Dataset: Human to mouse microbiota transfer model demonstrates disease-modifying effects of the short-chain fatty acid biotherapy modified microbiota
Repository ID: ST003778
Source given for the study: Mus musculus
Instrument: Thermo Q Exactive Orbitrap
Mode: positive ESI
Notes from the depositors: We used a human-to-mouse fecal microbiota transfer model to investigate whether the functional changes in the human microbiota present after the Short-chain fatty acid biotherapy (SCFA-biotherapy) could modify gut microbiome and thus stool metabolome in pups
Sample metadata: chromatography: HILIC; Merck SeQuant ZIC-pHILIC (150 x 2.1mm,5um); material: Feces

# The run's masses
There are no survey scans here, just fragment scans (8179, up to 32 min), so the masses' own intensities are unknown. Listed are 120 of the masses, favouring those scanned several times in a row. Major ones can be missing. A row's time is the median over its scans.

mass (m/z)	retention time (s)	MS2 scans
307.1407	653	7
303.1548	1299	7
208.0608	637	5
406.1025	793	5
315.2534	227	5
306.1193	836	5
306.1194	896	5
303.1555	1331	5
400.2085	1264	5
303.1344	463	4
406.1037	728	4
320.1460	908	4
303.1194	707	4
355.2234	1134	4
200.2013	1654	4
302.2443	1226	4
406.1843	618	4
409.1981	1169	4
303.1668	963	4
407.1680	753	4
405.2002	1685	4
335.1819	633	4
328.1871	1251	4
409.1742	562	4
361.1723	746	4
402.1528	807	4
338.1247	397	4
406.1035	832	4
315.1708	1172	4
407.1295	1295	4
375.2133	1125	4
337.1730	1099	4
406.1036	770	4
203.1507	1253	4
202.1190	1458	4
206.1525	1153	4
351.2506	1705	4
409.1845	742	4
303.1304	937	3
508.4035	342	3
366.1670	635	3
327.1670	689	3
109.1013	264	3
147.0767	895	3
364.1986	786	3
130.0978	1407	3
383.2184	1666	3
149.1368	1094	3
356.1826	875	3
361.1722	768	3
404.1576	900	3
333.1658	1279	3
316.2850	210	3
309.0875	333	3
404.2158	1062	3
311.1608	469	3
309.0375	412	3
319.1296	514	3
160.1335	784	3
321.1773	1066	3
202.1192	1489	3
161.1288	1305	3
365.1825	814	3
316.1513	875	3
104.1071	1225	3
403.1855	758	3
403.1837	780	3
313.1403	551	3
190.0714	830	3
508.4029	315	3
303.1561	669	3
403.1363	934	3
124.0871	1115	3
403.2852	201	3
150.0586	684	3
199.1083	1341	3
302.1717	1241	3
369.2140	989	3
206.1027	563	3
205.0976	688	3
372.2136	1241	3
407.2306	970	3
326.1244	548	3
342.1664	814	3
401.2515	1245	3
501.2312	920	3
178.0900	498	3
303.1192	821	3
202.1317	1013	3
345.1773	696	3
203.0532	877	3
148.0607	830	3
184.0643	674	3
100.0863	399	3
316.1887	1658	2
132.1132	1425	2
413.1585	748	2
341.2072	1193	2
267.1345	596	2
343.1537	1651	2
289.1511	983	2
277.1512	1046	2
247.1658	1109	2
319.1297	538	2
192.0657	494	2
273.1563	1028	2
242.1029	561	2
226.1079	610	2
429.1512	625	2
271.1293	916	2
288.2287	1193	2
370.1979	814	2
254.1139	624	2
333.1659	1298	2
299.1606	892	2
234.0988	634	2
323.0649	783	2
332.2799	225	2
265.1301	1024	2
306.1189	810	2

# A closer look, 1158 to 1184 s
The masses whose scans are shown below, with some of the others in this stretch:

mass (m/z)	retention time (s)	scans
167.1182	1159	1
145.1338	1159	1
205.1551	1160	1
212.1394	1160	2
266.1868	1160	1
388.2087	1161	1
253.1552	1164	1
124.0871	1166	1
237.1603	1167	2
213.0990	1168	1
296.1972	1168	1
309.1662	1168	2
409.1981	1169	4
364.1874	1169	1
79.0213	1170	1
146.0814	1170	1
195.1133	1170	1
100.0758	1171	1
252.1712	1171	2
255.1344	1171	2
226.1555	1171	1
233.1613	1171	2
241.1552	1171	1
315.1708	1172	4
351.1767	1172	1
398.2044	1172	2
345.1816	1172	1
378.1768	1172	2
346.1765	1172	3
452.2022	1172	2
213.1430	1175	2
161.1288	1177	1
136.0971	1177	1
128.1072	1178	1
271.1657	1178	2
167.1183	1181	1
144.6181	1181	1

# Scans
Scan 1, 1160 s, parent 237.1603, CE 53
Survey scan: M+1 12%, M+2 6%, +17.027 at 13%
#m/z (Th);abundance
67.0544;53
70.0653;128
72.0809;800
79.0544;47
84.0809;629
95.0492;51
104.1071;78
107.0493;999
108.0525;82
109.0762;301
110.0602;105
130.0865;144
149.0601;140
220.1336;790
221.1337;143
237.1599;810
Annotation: [M+H]+ of C13H20N2O2; a weak lead is N-(4-aminobutyl)-3-(4-hydroxyphenyl)propanimidic acid, NCCCCNC(=O)CCc1ccc(O)cc1 or something close to it. Estimated probability 0.51.
Peak assignments:
- 67.0544 = C5H7+
- 70.0653 = C4H8N+
- 72.0809 = C4H10N+
- 79.0544 = C6H7+
- 84.0809 = C5H10N+
- 95.0492 = C6H7O+
- 104.1071 = C5H14NO+
- 107.0493 = C7H7O+
- 109.0762 = C6H9N2+
- 110.0602 = C6H8NO+
- 130.0865 = C6H12NO2+
- 149.0601 = C9H9O2+ (C4H12N2 lost)
- 220.1336 = C13H18NO2+ (NH3 lost)
- 237.1599 = precursor
Candidates for C13H20N2O2 [M+H]+, with the chance of each:
- N-(4-aminobutyl)-3-(4-hydroxyphenyl)propanimidic acid, NCCCCNC(=O)CCc1ccc(O)cc1, p=35%
- N-(4-aminobutyl)-3-(2-hydroxyphenyl)propanamide, NCCCCNC(=O)CCc1ccccc1O, p=4%
- something else, p=61%

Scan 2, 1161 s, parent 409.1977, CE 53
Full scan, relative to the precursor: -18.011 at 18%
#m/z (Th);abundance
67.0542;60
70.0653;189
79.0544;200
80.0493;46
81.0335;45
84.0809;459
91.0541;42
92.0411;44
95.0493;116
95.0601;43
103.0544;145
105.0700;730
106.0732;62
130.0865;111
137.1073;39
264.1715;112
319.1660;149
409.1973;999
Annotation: Candidate ion formulas, none certain: C20H29N2O7+ 0.87. Top candidate: [M+H]+ of C20H28N2O7. If C20H29N2O7+: peaks explained: 319.1660 C17H23N2O4+, 137.1073 C8H13N2+, 130.0865 C6H12NO2+, 105.0700 C8H9+, 103.0544 C8H7+, 95.0601 C5H7N2+, 95.0493 C6H7O+, 91.0541 C7H7+, 84.0809 C5H10N+, 81.0335 C5H5O+, 80.0493 C5H6N+, 79.0544 C6H7+, 70.0653 C4H8N+, 67.0542 C5H7+. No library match.

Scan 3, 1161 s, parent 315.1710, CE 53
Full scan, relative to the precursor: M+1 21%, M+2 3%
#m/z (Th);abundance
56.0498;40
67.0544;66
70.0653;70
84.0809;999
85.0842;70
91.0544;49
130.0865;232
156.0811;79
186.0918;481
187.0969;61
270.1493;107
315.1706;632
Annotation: Ion formula C18H23N2O3+; adduct and structure open. Estimated probability 0.98.
Peak assignments:
- 56.0498 = C3H6N+
- 67.0544 = C5H7+
- 70.0653 = C4H8N+
- 84.0809 = C5H10N+
- 91.0544 = C7H7+
- 130.0865 = C6H12NO2+
- 156.0811 = C11H10N+
- 186.0918 = C12H12NO+
- 270.1493 = C17H20NO2+ (CH3NO lost)
- 315.1706 = precursor

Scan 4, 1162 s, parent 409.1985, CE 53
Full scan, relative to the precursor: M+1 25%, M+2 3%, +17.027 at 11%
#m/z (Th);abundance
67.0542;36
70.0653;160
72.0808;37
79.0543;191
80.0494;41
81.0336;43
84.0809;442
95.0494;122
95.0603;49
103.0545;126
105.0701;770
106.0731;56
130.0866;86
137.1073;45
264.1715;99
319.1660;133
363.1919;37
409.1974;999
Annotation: Candidate ion formulas, none certain: C20H29N2O7+ 0.59. Top candidate: [M+H]+ of C20H28N2O7. If C20H29N2O7+: fragment formulas: 363.1919 C19H27N2O5+, 319.1660 C17H23N2O4+, 137.1073 C8H13N2+, 130.0866 C6H12NO2+, 105.0701 C8H9+, 103.0545 C8H7+, 95.0603 C5H7N2+, 95.0494 C6H7O+, 84.0809 C5H10N+, 81.0336 C5H5O+, 80.0494 C5H6N+, 79.0543 C6H7+, 72.0808 C4H10N+, 70.0653 C4H8N+, 67.0542 C5H7+. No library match.

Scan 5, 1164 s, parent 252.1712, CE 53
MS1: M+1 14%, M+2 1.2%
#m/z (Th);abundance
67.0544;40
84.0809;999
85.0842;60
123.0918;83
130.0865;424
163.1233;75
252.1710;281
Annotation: C13H22N3O2+; most likely C13H22N3O2 as [M]+. No structure assigned. Estimated probability 0.89. Class: Carboxylic acids and derivatives.
Peak assignments:
- 67.0544 = C5H7+
- 84.0809 = C5H10N+
- 123.0918 = C7H11N2+
- 130.0865 = C6H12NO2+
- 163.1233 = C10H15N2+ (C3H7NO2 lost)
- 252.1710 = precursor
Candidates for C13H22N3O2 [M]+, with the chance of each:
- CN(C)c1cc[n+](CCCCC(N)C(=O)O)cc1 (in silico), p=20%
- something else, p=80%

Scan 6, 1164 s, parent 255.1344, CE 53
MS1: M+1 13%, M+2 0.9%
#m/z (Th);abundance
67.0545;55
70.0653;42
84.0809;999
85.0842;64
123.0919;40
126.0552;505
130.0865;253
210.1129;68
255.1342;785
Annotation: C12H19N2O4+; most likely C12H18N2O4 as [M+H]+. No structure assigned. Estimated probability 0.72. Class: Carboxylic acids and derivatives.
Peak assignments:
- 67.0545 = C5H7+
- 70.0653 = C4H8N+
- 84.0809 = C5H10N+
- 123.0919 = C7H11N2+
- 126.0552 = C6H8NO2+
- 130.0865 = C6H12NO2+
- 210.1129 = C11H16NO3+ (CH3NO lost)
- 255.1342 = precursor
Candidates, with the chance of each:
- NC(CCCC[n+]1cc(O)cc(CO)c1)C(=O)O as [M]+, p=12%
- Pyridosine, Cc1cc(=O)c(O)cn1CCCCC(N)C(=O)O as [M+H]+, p=10%
- Cc1c(O)c(=O)ccn1CCCCC(N)C(=O)O as [M+H]+, p=4%
- something else, p=74%

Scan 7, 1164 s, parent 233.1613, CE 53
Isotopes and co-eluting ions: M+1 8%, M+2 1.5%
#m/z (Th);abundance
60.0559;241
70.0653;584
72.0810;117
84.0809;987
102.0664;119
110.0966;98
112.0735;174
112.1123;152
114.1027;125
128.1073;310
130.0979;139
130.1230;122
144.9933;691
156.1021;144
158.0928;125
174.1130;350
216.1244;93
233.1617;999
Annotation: C9H21N4O3+; most likely C9H20N4O3 as [M+H]+. No structure assigned. Estimated probability 0.94. Class: Carboxylic acids and derivatives.
Peak assignments:
- 70.0653 = C4H8N+
- 72.0810 = C4H10N+
- 84.0809 = C5H10N+
- 102.0664 = C3H8N3O+
- 110.0966 = C7H12N+
- 112.1123 = C7H14N+
- 114.1027 = C5H12N3+
- 128.1073 = C7H14NO+
- 130.0979 = C5H12N3O+
- 130.1230 = C7H16NO+
- 156.1021 = C8H14NO2+ (CH7N3O lost)
- 158.0928 = C6H12N3O2+ (C3H9NO lost)
- 174.1130 = C8H16NO3+ (CH5N3 lost)
- 233.1617 = precursor

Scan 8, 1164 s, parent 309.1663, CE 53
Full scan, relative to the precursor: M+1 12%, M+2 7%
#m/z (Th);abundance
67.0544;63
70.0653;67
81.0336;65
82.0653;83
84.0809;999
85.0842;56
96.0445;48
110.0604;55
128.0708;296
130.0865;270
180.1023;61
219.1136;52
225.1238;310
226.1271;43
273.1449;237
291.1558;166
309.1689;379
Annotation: Level 3: C12H24N2O7 | [M+H]+ | fructosyl-lysine or isomer | NC(CCCCNCC(=O)C(O)C(O)C(O)CO)C(=O)O. Class: Organic acids and derivatives / Carboxylic acids and derivatives.
Peak assignments:
- 81.0336 = C5H5O+
- 82.0653 = C5H8N+
- 84.0809 = C5H10N+
- 96.0445 = C5H6NO+
- 110.0604 = C6H8NO+
- 128.0708 = C6H10NO2+
- 130.0865 = C6H12NO2+
- 180.1023 = C10H14NO2+
- 225.1238 = C11H17N2O3+
- 273.1449 = C12H21N2O5+ (2 H2O lost)
- 291.1558 = C12H23N2O6+ (H2O lost)
- 309.1689 = precursor

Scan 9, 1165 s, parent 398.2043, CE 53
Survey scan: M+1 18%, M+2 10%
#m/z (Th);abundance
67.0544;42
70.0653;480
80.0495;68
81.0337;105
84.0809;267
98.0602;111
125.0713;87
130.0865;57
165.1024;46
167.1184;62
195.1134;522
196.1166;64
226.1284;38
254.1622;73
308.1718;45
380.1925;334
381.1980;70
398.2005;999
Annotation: Candidate ion formulas, none certain: C17H28N5O6+ 0.78. Top candidate: [M+H]+ of C17H27N5O6. If C17H28N5O6+: assigned ions: 380.1925 C17H26N5O5+, 308.1718 C14H22N5O3+, 254.1622 C11H20N5O2+, 226.1284 C8H20NO6+, 195.1134 C10H15N2O2+, 167.1184 C9H15N2O+, 165.1024 C9H13N2O+, 130.0865 C6H12NO2+, 125.0713 C6H9N2O+, 98.0602 C5H8NO+, 84.0809 C5H10N+, 81.0337 C5H5O+, 80.0495 C5H6N+, 70.0653 C4H8N+, 67.0544 C5H7+. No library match.

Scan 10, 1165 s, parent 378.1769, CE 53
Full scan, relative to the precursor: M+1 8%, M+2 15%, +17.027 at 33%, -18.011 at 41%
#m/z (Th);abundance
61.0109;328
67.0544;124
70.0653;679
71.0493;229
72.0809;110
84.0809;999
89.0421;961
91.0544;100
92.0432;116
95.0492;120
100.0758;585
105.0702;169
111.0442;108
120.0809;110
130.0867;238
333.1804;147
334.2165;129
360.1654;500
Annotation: Mass differences fit H2O to 360.1654. Low-mass fragments fit 130.0867 C6H12NO2+, 120.0809 C8H10N+, 111.0442 C6H7O2+, 105.0702 C8H9+, 100.0758 C5H10NO+, 95.0492 C6H7O+, 91.0544 C7H7+, 84.0809 C5H10N+, 72.0809 C4H10N+, 71.0493 C4H7O+, 70.0653 C4H8N+, 67.0544 C5H7+. Formula: undetermined. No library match.

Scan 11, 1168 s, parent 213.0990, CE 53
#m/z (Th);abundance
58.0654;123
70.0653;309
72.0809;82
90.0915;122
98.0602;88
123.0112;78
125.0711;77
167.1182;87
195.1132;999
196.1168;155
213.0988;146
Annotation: Low-mass fragments fit 125.0711 C6H9N2O+, 98.0602 C5H8NO+, 90.0915 C4H12NO+, 72.0809 C4H10N+, 70.0653 C4H8N+, 58.0654 C3H8N+. Formula: undetermined. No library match. The spectrum may be mixed.

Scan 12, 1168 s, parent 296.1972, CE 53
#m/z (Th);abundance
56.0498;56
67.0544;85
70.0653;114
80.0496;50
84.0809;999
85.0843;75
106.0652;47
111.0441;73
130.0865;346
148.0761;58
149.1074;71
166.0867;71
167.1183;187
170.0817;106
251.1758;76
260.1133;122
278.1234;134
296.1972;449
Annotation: Tentative composition C15H26N3O3+. Estimated probability 0.59. The spectrum may be mixed.
Peak assignments:
- 56.0498 = C3H6N+
- 67.0544 = C5H7+
- 70.0653 = C4H8N+
- 80.0496 = C5H6N+
- 84.0809 = C5H10N+
- 106.0652 = C7H8N+
- 111.0441 = C6H7O2+
- 130.0865 = C6H12NO2+
- 148.0761 = C9H10NO+
- 149.1074 = C9H13N2+
- 166.0867 = C9H12NO2+
- 167.1183 = C9H15N2O+
- 170.0817 = C8H12NO3+
- 251.1758 = C14H23N2O2+ (CH3NO lost)
- 296.1972 = precursor

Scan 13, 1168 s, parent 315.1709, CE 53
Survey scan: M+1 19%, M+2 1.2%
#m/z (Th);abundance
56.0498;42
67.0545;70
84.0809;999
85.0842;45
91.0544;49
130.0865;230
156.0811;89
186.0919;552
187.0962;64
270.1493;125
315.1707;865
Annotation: Ion formula C18H23N2O3+; adduct and structure open. Estimated probability 0.98.
Peak assignments:
- 56.0498 = C3H6N+
- 67.0545 = C5H7+
- 84.0809 = C5H10N+
- 91.0544 = C7H7+
- 130.0865 = C6H12NO2+
- 156.0811 = C11H10N+
- 186.0919 = C12H12NO+
- 270.1493 = C17H20NO2+ (CH3NO lost)
- 315.1707 = precursor

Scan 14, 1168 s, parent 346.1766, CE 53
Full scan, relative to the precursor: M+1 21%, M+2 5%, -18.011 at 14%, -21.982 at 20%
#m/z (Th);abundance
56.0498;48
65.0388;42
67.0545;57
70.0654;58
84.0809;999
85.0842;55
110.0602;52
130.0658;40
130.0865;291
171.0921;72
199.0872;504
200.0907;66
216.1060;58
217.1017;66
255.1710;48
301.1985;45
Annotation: Tentative composition C18H24N3O4+. This ion alone may not settle the call. Estimated probability 0.84.
Peak assignments:
- 56.0498 = C3H6N+
- 65.0388 = C5H5+
- 67.0545 = C5H7+
- 70.0654 = C4H8N+
- 84.0809 = C5H10N+
- 110.0602 = C6H8NO+
- 130.0658 = C9H8N+
- 130.0865 = C6H12NO2+
- 171.0921 = C11H11N2+
- 199.0872 = C12H11N2O+
- 217.1017 = C17H13+

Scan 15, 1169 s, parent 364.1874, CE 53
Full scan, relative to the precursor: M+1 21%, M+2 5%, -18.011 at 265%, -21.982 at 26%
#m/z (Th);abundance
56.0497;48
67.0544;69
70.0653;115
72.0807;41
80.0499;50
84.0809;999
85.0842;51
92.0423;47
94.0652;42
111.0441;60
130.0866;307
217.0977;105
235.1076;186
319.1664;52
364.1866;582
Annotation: Tentative composition C18H26N3O5+. Estimated probability 0.86.
Peak assignments:
- 56.0497 = C3H6N+
- 67.0544 = C5H7+
- 70.0653 = C4H8N+
- 72.0807 = C4H10N+
- 80.0499 = C5H6N+
- 84.0809 = C5H10N+
- 94.0652 = C6H8N+
- 111.0441 = C6H7O2+
- 130.0866 = C6H12NO2+
- 217.0977 = C12H13N2O2+
- 235.1076 = C12H15N2O3+
- 319.1664 = C17H23N2O4+ (CH3NO lost)
- 364.1866 = precursor

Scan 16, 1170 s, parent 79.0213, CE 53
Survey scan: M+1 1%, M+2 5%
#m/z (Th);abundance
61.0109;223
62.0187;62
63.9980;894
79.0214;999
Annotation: Likely Dimethyl sulfoxide, C[S+](C)[O-] or a close isomer (C2H6OS, [M+H]+). Estimated probability 0.78.
Peak assignments:
- 61.0109 = C2H5S+ (H2O lost)
- 79.0214 = precursor
Candidates for C2H6OS [M+H]+, with the chance of each:
- Dimethyl sulfoxide, C[S+](C)[O-], p=39%
- something else, p=61%

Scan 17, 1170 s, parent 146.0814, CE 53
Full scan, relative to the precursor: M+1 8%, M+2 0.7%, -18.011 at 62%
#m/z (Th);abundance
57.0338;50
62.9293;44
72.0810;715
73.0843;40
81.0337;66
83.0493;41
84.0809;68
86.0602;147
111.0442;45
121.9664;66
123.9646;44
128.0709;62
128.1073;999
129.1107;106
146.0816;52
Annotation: Ion formula C6H12NO3+; adduct and structure open. Some main peaks are unassigned, so the spectrum may be mixed.

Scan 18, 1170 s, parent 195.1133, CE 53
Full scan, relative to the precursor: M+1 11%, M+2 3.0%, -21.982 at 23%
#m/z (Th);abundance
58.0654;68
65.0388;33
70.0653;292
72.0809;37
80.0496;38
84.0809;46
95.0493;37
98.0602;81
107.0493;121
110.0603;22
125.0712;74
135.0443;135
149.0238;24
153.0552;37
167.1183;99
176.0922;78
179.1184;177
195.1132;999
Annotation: Tentative composition C10H15N2O2+. Estimated probability 0.90.
Peak assignments:
- 58.0654 = C3H8N+
- 65.0388 = C5H5+
- 70.0653 = C4H8N+
- 72.0809 = C4H10N+
- 80.0496 = C5H6N+
- 84.0809 = C5H10N+
- 95.0493 = C6H7O+
- 98.0602 = C5H8NO+ (C5H7NO lost)
- 107.0493 = C7H7O+ (C3H8N2O lost)
- 110.0603 = C6H8NO+ (C4H7NO lost)
- 125.0712 = C6H9N2O+ (C4H6O lost)
- 135.0443 = C8H7O2+ (C2H8N2 lost)
- 167.1183 = C9H15N2O+ (CO lost)
- 195.1132 = precursor
Candidates for C10H14N2O2 [M+H]+, with the chance of each:
- O=C1C2CCCN2C(=O)C2CCCN12, p=38%
- something else, p=62%

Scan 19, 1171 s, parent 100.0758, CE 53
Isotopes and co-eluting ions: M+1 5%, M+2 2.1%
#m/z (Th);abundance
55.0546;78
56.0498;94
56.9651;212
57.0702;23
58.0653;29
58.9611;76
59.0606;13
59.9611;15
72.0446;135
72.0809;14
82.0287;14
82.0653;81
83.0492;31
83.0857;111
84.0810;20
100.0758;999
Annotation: Ion formula C5H10NO+; adduct and structure open. Estimated probability 0.97.
Peak assignments:
- 55.0546 = C4H7+ (CH3NO lost)
- 56.0498 = C3H6N+ (C2H4O lost)
- 57.0702 = C4H9+ (HNCO lost)
- 58.0653 = C3H8N+ (C2H2O lost)
- 72.0446 = C3H6NO+ (C2H4 lost)
- 72.0809 = C4H10N+ (CO lost)
- 82.0653 = C5H8N+ (H2O lost)
- 83.0492 = C5H7O+ (NH3 lost)
- 100.0758 = precursor

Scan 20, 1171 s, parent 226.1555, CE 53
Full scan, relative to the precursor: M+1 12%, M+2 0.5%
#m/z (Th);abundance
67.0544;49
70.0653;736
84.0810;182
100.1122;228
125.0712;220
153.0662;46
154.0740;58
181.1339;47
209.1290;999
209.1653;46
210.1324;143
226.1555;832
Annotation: C11H20N3O2+; most likely C11H19N3O2 as [M+H]+. No structure assigned. Estimated probability 0.81. Class: Carboxylic acids and derivatives.
Peak assignments:
- 67.0544 = C5H7+
- 70.0653 = C4H8N+
- 84.0810 = C5H10N+
- 100.1122 = C6H14N+
- 125.0712 = C6H9N2O+
- 153.0662 = C7H9N2O2+ (C4H11N lost)
- 181.1339 = C10H17N2O+ (CH3NO lost)
- 209.1290 = C11H17N2O2+ (NH3 lost)
- 226.1555 = precursor

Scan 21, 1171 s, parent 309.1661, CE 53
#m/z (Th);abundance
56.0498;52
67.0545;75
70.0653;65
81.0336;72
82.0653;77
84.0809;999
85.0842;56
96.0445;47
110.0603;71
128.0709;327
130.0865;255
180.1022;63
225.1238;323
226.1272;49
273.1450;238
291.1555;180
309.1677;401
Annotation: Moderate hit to fructosyl-lysine, NC(CCCCNCC(=O)C(O)C(O)C(O)CO)C(=O)O; C12H24N2O7 as [M+H]+. The formula is firmer than the structure. Class: Organic acids and derivatives / Carboxylic acids and derivatives.
Peak assignments:
- 81.0336 = C5H5O+
- 82.0653 = C5H8N+
- 84.0809 = C5H10N+
- 96.0445 = C5H6NO+
- 110.0603 = C6H8NO+
- 128.0709 = C6H10NO2+
- 130.0865 = C6H12NO2+
- 180.1022 = C10H14NO2+
- 225.1238 = C11H17N2O3+
- 273.1450 = C12H21N2O5+ (2 H2O lost)
- 291.1555 = C12H23N2O6+ (H2O lost)
- 309.1677 = precursor

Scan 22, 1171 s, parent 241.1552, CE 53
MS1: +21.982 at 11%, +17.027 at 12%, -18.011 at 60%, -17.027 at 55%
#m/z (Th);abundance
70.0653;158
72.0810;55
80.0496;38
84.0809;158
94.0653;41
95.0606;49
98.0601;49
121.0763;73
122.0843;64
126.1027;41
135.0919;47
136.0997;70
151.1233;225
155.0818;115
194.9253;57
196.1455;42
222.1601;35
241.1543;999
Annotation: Tentative composition C12H21N2O3+. Estimated probability 0.57.
Peak assignments:
- 70.0653 = C4H8N+
- 72.0810 = C4H10N+
- 80.0496 = C5H6N+
- 84.0809 = C5H10N+
- 94.0653 = C6H8N+
- 95.0606 = C5H7N2+
- 98.0601 = C5H8NO+
- 121.0763 = C7H9N2+
- 122.0843 = C7H10N2+•
- 135.0919 = C8H11N2+
- 136.0997 = C8H12N2+•
- 151.1233 = C9H15N2+ (C3H6O3 lost)
- 155.0818 = C7H11N2O2+ (C5H10O lost)
- 241.1543 = precursor

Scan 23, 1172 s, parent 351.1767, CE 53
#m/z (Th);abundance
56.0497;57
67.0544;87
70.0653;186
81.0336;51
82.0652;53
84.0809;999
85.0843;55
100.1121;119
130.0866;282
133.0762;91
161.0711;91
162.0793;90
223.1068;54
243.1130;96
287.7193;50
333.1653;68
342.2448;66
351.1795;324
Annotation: C14H27N2O8+; most likely C14H26N2O8 as [M+H]+. No structure assigned. Estimated probability 0.90.
Peak assignments:
- 56.0497 = C3H6N+
- 67.0544 = C5H7+
- 70.0653 = C4H8N+
- 81.0336 = C5H5O+
- 82.0652 = C5H8N+
- 84.0809 = C5H10N+
- 100.1121 = C6H14N+
- 130.0866 = C6H12NO2+
- 133.0762 = C8H9N2+
- 161.0711 = C9H9N2O+
- 333.1653 = C14H25N2O7+ (H2O lost)
- 351.1795 = precursor

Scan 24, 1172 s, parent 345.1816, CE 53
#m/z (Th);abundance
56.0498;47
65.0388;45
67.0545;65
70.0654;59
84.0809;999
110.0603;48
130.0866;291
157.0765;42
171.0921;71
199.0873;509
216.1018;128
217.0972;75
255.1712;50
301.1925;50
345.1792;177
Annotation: Tentative composition C19H25N2O4+. Estimated probability 0.82. The spectrum may be mixed.
Peak assignments:
- 56.0498 = C3H6N+
- 65.0388 = C5H5+
- 67.0545 = C5H7+
- 70.0654 = C4H8N+
- 84.0809 = C5H10N+
- 110.0603 = C6H8NO+
- 130.0866 = C6H12NO2+
- 157.0765 = C10H9N2+
- 171.0921 = C11H11N2+
- 199.0873 = C12H11N2O+
- 216.1018 = C13H14NO2+
- 217.0972 = C12H13N2O2+
- 301.1925 = C18H25N2O2+ (CO2 lost)
- 345.1792 = precursor

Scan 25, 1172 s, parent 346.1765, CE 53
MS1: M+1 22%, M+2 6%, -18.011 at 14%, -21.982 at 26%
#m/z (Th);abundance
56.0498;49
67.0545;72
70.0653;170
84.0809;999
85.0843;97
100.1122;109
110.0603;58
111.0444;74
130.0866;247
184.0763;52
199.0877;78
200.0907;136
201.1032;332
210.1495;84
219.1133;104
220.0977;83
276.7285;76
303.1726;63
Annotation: Tentative composition C18H24N3O4+. This ion alone may not settle the call. Estimated probability 0.84.
Peak assignments:
- 56.0498 = C3H6N+
- 67.0545 = C5H7+
- 70.0653 = C4H8N+
- 84.0809 = C5H10N+
- 100.1122 = C6H14N+
- 110.0603 = C6H8NO+
- 111.0444 = C6H7O2+
- 130.0866 = C6H12NO2+
- 184.0763 = C12H10NO+
- 199.0877 = C12H11N2O+
- 201.1032 = C12H13N2O+
- 210.1495 = C12H20NO2+
- 219.1133 = C12H15N2O2+
- 220.0977 = C12H14NO3+

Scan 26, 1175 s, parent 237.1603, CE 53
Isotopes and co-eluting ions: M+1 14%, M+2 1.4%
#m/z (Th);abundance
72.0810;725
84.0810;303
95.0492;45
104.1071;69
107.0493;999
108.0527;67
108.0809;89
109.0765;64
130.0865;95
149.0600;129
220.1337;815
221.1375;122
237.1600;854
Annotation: [M+H]+ of C13H20N2O2, probably N-(4-aminobutyl)-3-(4-hydroxyphenyl)propanimidic acid, NCCCCNC(=O)CCc1ccc(O)cc1. Estimated probability 0.70.
Peak assignments:
- 72.0810 = C4H10N+
- 84.0810 = C5H10N+
- 95.0492 = C6H7O+
- 104.1071 = C5H14NO+
- 107.0493 = C7H7O+ hydroxybenzyl
- 108.0809 = C7H10N+
- 109.0765 = C6H9N2+
- 130.0865 = C6H12NO2+
- 149.0600 = C9H9O2+ (C4H12N2 lost)
- 220.1337 = C13H18NO2+ (NH3 lost)
- 237.1600 = precursor
Candidates for C13H20N2O2 [M+H]+, with the chance of each:
- N-(4-aminobutyl)-3-(4-hydroxyphenyl)propanimidic acid, NCCCCNC(=O)CCc1ccc(O)cc1, p=70%
- something else, p=30%

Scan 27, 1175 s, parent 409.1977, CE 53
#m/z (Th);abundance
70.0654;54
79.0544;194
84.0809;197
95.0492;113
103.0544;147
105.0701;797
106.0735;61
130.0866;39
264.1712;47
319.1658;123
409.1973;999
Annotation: Best formula C20H28N2O7 as [M+H]+; not identified further.
Peak assignments:
- 70.0654 = C4H8N+
- 79.0544 = C6H7+
- 84.0809 = C5H10N+
- 95.0492 = C6H7O+
- 103.0544 = C8H7+
- 105.0701 = C8H9+
- 130.0866 = C6H12NO2+
- 319.1658 = C17H23N2O4+ (C3H6O3 lost)
- 409.1973 = precursor

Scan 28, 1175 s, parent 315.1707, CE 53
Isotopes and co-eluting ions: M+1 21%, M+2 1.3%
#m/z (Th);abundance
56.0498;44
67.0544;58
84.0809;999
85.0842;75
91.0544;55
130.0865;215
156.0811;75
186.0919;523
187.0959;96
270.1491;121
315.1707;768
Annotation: Ion formula C18H23N2O3+; adduct and structure open. Estimated probability 0.98.
Peak assignments:
- 56.0498 = C3H6N+
- 67.0544 = C5H7+
- 84.0809 = C5H10N+
- 91.0544 = C7H7+
- 130.0865 = C6H12NO2+
- 156.0811 = C11H10N+
- 186.0919 = C12H12NO+
- 270.1491 = C17H20NO2+ (CH3NO lost)
- 315.1707 = precursor

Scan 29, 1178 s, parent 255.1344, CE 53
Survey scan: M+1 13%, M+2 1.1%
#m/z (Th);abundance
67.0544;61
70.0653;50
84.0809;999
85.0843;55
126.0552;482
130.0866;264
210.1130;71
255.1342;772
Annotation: C12H19N2O4+; most likely C12H18N2O4 as [M+H]+. No structure assigned. Estimated probability 0.72. Class: Carboxylic acids and derivatives.
Peak assignments:
- 67.0544 = C5H7+
- 70.0653 = C4H8N+
- 84.0809 = C5H10N+
- 126.0552 = C6H8NO2+
- 130.0866 = C6H12NO2+
- 210.1130 = C11H16NO3+ (CH3NO lost)
- 255.1342 = precursor
Candidates, with the chance of each:
- NC(CCCC[n+]1cc(O)cc(CO)c1)C(=O)O as [M]+, p=12%
- Pyridosine, Cc1cc(=O)c(O)cn1CCCCC(N)C(=O)O as [M+H]+, p=10%
- Cc1c(O)c(=O)ccn1CCCCC(N)C(=O)O as [M+H]+, p=4%
- something else, p=74%

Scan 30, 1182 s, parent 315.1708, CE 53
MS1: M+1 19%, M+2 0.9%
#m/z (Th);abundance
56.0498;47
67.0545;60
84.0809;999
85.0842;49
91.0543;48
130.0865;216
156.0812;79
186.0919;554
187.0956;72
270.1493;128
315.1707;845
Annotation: Ion formula C18H23N2O3+; adduct and structure open. Estimated probability 0.98.
Peak assignments:
- 56.0498 = C3H6N+
- 67.0545 = C5H7+
- 84.0809 = C5H10N+
- 91.0543 = C7H7+
- 130.0865 = C6H12NO2+
- 156.0812 = C11H10N+
- 186.0919 = C12H12NO+
- 270.1493 = C17H20NO2+ (CH3NO lost)
- 315.1707 = precursor

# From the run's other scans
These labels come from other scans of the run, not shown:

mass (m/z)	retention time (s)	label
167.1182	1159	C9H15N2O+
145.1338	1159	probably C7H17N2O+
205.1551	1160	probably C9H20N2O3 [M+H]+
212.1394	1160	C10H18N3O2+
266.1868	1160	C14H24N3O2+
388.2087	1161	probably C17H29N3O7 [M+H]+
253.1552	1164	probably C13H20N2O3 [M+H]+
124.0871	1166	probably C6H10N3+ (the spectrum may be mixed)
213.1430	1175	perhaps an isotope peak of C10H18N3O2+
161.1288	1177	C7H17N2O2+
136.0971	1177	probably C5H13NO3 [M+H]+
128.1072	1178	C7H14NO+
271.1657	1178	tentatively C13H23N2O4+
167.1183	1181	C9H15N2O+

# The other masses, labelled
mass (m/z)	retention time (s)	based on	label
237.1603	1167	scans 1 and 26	likely N-(4-aminobutyl)-3-(4-hydroxyphenyl)propanimidic acid, C13H20N2O2 [M+H]+
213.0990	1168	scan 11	no label
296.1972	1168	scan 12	tentatively C15H26N3O3+ (the spectrum may be mixed)
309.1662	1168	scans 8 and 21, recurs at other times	tentatively fructosyl-lysine or an isomer, C12H24N2O7 [M+H]+ (perhaps background, or a peak's tail)
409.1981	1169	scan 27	probably C20H28N2O7 [M+H]+
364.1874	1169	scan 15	tentatively C18H26N3O5+
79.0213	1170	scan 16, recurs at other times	likely Dimethyl sulfoxide or an isomer, C2H6OS [M+H]+, usually a lab contaminant (perhaps background, or a peak's tail)
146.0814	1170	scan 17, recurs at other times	probably C6H12NO3+ (the spectrum may be mixed) (perhaps background, or a peak's tail)
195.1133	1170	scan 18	tentatively C10H15N2O2+
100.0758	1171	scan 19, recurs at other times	C5H10NO+ (perhaps background, or a peak's tail)
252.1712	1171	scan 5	probably C13H22N3O2 [M]+
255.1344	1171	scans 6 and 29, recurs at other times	probably C12H18N2O4 [M+H]+ (perhaps background, or a peak's tail)
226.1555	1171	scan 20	probably C11H19N3O2 [M+H]+
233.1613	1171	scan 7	probably C9H20N4O3 [M+H]+
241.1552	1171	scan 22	tentatively C12H21N2O3+
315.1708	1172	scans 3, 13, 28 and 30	C18H23N2O3+
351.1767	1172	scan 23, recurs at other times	probably C14H26N2O8 [M+H]+ (perhaps background, or a peak's tail)
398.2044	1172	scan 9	no label
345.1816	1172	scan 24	tentatively C19H25N2O4+ (the spectrum may be mixed)
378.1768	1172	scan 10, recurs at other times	no label (perhaps background, or a peak's tail)
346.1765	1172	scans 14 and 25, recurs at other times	tentatively C18H24N3O4+ (perhaps background, or a peak's tail)
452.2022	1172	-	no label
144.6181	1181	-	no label